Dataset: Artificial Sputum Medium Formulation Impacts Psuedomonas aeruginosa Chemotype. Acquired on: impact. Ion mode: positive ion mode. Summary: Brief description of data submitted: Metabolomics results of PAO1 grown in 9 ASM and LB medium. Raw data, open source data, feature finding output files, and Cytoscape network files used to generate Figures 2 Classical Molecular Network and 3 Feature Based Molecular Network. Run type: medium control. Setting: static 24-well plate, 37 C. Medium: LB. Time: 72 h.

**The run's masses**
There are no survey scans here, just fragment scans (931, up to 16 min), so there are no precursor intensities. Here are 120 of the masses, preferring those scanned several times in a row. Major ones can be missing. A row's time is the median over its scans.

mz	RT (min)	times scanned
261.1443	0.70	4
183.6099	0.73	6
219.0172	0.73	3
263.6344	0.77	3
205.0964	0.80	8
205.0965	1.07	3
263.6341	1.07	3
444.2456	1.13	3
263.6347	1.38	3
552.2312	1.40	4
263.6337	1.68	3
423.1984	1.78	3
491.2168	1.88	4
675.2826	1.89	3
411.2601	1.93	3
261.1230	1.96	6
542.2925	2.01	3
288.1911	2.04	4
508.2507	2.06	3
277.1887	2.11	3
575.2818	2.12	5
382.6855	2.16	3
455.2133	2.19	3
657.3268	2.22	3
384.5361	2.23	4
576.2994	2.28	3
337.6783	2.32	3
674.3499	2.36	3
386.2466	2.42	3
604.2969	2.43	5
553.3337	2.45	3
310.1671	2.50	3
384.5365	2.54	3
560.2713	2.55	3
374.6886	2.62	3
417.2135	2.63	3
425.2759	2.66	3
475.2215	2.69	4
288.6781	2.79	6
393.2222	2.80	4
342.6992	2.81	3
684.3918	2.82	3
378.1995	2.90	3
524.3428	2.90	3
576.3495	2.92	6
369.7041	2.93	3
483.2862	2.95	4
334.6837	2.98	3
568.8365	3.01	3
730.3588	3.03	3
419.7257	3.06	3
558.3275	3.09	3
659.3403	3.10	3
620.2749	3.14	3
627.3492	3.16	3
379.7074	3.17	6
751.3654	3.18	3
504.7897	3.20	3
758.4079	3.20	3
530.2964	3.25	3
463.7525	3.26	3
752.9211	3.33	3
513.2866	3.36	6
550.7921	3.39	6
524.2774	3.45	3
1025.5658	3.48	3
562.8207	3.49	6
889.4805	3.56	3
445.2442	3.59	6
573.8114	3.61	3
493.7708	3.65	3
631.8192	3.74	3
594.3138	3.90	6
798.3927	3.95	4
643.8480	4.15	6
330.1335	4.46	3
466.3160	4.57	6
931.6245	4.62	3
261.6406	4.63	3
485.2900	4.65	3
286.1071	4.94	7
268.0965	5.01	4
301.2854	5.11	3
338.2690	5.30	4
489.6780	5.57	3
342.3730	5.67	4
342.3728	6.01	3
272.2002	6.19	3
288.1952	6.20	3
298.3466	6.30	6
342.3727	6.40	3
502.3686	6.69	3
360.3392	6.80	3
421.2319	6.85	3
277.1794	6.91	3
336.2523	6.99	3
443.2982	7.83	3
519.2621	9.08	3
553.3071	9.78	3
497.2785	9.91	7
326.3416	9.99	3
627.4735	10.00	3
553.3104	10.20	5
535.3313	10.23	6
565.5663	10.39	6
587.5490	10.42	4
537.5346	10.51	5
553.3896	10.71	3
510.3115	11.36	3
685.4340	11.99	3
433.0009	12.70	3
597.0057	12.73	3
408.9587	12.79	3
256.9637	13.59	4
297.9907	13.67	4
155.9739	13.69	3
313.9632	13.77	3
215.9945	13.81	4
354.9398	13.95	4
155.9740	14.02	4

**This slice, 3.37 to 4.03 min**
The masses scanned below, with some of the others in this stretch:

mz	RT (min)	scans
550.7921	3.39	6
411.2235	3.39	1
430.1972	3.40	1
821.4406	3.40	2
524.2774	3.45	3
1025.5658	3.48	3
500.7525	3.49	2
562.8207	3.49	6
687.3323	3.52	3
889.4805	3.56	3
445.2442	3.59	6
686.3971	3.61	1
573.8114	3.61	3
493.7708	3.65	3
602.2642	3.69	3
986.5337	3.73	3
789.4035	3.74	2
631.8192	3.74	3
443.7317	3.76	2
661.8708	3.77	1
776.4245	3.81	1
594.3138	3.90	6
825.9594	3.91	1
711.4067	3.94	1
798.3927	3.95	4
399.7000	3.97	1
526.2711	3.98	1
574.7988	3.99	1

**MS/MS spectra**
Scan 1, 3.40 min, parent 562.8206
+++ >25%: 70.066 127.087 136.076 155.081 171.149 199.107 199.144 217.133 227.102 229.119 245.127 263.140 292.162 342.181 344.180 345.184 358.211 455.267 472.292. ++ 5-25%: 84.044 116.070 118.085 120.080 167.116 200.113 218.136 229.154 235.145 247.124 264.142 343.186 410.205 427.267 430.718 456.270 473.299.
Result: Low-mass fragments fit 136.076 C8H10NO+, 118.085 C5H12NO2+, 116.070 C5H10NO2+, 84.044 C4H6NO+, 70.066 C4H8N+. No confident formula. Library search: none.

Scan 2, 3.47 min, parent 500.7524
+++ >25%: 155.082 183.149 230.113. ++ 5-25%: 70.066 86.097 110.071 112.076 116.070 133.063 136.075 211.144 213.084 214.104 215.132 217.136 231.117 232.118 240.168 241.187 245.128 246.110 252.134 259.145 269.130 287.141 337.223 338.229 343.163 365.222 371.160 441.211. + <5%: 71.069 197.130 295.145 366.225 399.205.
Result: Low-mass fragments fit 116.070 C5H10NO2+, 86.097 C5H12N+, 70.066 C4H8N+. No confident formula. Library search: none.

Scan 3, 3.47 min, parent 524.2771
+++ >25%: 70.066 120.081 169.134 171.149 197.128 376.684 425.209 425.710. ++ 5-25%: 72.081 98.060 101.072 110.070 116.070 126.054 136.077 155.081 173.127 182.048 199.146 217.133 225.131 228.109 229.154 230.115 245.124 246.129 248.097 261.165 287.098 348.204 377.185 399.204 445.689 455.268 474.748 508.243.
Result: Low-mass fragments fit 136.077 C8H10NO+, 120.081 C8H10N+, 116.070 C5H10NO2+, 72.081 C4H10N+, 70.066 C4H8N+. No confident formula. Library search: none.

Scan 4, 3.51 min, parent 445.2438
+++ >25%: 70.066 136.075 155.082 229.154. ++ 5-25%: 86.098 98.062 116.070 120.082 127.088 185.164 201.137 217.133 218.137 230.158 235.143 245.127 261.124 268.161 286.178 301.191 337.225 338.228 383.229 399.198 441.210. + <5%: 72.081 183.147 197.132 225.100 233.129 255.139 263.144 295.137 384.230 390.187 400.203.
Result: Low-mass fragments fit 116.070 C5H10NO2+, 70.066 C4H8N+. No confident formula. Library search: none.

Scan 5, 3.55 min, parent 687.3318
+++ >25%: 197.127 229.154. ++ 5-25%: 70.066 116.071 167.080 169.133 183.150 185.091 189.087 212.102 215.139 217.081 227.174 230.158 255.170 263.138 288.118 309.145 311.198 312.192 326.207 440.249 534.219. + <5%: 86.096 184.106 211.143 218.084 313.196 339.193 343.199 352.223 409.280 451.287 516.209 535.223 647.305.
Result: Low-mass fragments fit 116.071 C5H10NO2+, 70.066 C4H8N+. No confident formula. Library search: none.

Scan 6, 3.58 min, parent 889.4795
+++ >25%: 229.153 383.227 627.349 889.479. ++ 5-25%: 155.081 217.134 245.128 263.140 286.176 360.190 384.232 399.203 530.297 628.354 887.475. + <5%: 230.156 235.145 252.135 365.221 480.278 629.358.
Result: Tentatively CCC(C)C(NC(=O)C1CCCN1C(=O)CNC(=O)C1CCCN1C(=O)C(Cc1ccccc1)NC(=O)C1CCCN1C(=O)C(Cc1ccc(O)cc1)NC(=O)C(N)C(C)C)C(=O)O or a related isomer (C46H64N8O10, [M+H]+). Estimated probability 0.51.
Ranked candidates for C46H64N8O10 [M+H]+: CCC(C)C(NC(=O)C1CCCN1C(=O)CNC(=O)C1CCCN1C(=O)C(Cc1ccccc1)NC(=O)C1CCCN1C(=O)C(Cc1ccc(O)cc1)NC(=O)C(N)C(C)C)C(=O)O: 0.38 | none of these: 0.62
Peak formulas, by exact mass: 263.140 C14H19N2O3+ | 252.135 C12H18N3O3+ | 245.128 C14H17N2O2+ | 217.134 C13H17N2O+ | 155.081 C7H11N2O2+

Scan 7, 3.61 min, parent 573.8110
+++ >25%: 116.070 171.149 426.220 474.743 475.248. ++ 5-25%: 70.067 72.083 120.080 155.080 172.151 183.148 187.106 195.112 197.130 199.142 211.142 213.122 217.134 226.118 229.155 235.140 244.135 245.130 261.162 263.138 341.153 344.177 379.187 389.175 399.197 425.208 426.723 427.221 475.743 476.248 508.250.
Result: Low-mass fragments fit 120.080 C8H10N+, 116.070 C5H10NO2+. No confident formula. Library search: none.

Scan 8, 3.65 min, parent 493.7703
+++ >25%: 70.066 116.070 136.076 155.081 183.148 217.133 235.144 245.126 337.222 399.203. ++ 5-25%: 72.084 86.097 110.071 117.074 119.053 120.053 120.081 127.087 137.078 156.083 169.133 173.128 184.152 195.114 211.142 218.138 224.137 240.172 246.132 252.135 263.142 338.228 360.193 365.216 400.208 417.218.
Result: Low-mass fragments fit 120.081 C8H10N+, 116.070 C5H10NO2+, 86.097 C5H12N+. No confident formula. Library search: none.

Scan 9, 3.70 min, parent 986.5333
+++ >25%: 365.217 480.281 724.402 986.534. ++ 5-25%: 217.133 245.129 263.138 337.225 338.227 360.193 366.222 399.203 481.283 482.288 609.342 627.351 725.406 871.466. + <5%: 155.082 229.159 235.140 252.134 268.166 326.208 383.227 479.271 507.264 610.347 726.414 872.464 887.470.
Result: Tentatively CCC(C)C(NC(=O)C1CCCN1C(=O)CNC(=O)C1CCCN1C(=O)C(Cc1ccccc1)NC(=O)C1CCCN1C(=O)C(Cc1ccc(O)cc1)NC(=O)C(N)C(C)C)C(=O)N1CCCC1C(=O)O or a related isomer (C51H71N9O11, [M+H]+). Estimated probability 0.53.
Peak formulas, by exact mass: 986.534 C51H72N9O11+ (precursor) | 263.138 C14H19N2O3+ | 245.129 C14H17N2O2+ | 217.133 C13H17N2O+

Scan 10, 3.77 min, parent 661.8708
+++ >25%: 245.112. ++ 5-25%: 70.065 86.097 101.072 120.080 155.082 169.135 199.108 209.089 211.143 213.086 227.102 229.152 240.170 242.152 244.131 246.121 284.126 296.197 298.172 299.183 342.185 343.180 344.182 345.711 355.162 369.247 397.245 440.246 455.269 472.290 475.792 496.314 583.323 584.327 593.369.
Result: Low-mass fragments fit 101.072 C4H9N2O+, 86.097 C5H12N+, 70.065 C4H8N+. No confident formula. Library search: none.

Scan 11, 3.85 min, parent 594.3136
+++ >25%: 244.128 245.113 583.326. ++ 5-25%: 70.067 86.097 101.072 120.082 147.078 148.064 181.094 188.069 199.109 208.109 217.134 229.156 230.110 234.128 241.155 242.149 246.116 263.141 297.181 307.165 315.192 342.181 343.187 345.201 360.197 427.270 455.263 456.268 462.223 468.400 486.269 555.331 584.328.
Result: Low-mass fragments fit 120.082 C8H10N+, 101.072 C4H9N2O+, 86.097 C5H12N+. No confident formula. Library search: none.

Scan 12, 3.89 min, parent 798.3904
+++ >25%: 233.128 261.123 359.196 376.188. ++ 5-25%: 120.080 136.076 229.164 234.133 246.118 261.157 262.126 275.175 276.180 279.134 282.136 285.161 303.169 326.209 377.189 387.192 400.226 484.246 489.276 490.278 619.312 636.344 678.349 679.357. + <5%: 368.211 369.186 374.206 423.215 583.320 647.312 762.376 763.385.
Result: Likely formula C40H55N5O12 ([M+H]+, ion C40H56N5O12+). Estimated probability 0.83.
Ranked candidates for C40H55N5O12 [M+H]+: CC(C)CC(NC(=O)C(Cc1ccccc1)NCC(=O)C(O)C(O)C(O)CO)C(=O)N1CCCC1C(=O)NC(Cc1ccc(O)cc1)C(=O)N1CCCC1C(=O)O (in silico): 0.11 | none of these: 0.89
Peak formulas, by exact mass: 647.312 C33H47N2O11+ | 374.206 C20H28N3O4+ | 359.196 C20H27N2O4+ | 303.169 C17H23N2O3+ | 279.134 C14H19N2O4+ | 275.175 C16H23N2O2+ | 261.123 C14H17N2O3+ | 246.118 C8H16N5O4+ | 233.128 C13H17N2O2+ | 229.164 C10H21N4O2+ | 136.076 C8H10NO+ | 120.080 C8H10N+

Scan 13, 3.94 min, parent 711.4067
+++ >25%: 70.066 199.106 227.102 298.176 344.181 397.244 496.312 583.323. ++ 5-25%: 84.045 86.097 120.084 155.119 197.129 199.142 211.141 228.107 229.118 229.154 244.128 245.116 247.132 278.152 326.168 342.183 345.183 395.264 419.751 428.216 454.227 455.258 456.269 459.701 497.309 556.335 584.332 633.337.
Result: Low-mass fragments fit 86.097 C5H12N+, 84.045 C4H6NO+, 70.066 C4H8N+. No confident formula. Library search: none.

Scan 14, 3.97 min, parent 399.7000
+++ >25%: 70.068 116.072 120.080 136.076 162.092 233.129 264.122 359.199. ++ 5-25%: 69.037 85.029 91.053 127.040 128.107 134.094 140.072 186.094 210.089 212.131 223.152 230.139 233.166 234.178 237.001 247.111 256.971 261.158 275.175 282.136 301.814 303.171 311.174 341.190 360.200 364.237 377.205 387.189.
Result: Low-mass fragments fit 136.076 C8H10NO+, 120.080 C8H10N+, 85.029 C4H5O2+. No confident formula. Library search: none.

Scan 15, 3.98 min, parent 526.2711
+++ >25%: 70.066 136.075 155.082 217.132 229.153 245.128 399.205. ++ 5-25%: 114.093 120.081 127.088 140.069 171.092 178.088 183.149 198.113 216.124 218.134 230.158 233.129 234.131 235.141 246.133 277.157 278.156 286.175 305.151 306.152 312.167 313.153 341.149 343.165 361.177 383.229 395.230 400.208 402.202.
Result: Low-mass fragments fit 120.081 C8H10N+. No confident formula. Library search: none.

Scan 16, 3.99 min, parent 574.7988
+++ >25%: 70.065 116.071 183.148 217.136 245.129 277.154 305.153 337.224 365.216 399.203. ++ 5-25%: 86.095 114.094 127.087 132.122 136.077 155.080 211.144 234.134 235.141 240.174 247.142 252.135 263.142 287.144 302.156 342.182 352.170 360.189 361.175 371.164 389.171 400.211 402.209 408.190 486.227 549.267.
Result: Low-mass fragments fit 116.071 C5H10NO2+, 70.065 C4H8N+. No confident formula. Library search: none.

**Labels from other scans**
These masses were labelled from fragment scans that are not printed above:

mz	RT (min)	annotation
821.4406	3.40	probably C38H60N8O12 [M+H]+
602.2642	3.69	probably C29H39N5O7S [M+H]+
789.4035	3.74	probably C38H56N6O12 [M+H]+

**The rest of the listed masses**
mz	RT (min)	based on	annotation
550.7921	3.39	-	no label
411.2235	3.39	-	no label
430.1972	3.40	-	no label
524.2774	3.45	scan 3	no label
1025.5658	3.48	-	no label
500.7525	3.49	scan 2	no label
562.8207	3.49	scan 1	no label
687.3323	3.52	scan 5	no label
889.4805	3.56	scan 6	tentatively CCC(C)C(NC(=O)C1CCCN1C(=O)CNC(=O)C1CCCN1C(=O)C(Cc1ccccc1)NC(=O)C1CCCN1C(=O)C(Cc1ccc(O)cc1)NC(=O)C(N)C(C)C)C(=O)O or an isomer, C46H64N8O10 [M+H]+
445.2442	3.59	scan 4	no label
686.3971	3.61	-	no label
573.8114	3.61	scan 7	no label
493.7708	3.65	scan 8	no label
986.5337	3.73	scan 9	tentatively CCC(C)C(NC(=O)C1CCCN1C(=O)CNC(=O)C1CCCN1C(=O)C(Cc1ccccc1)NC(=O)C1CCCN1C(=O)C(Cc1ccc(O)cc1)NC(=O)C(N)C(C)C)C(=O)N1CCCC1C(=O)O or an isomer, C51H71N9O11 [M+H]+
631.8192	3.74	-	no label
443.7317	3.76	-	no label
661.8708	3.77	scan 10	no label
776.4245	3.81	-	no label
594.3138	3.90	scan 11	no label
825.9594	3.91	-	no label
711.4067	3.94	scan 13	no label
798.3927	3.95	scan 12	probably C40H55N5O12 [M+H]+
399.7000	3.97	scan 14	no label
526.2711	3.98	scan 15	no label
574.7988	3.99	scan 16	no label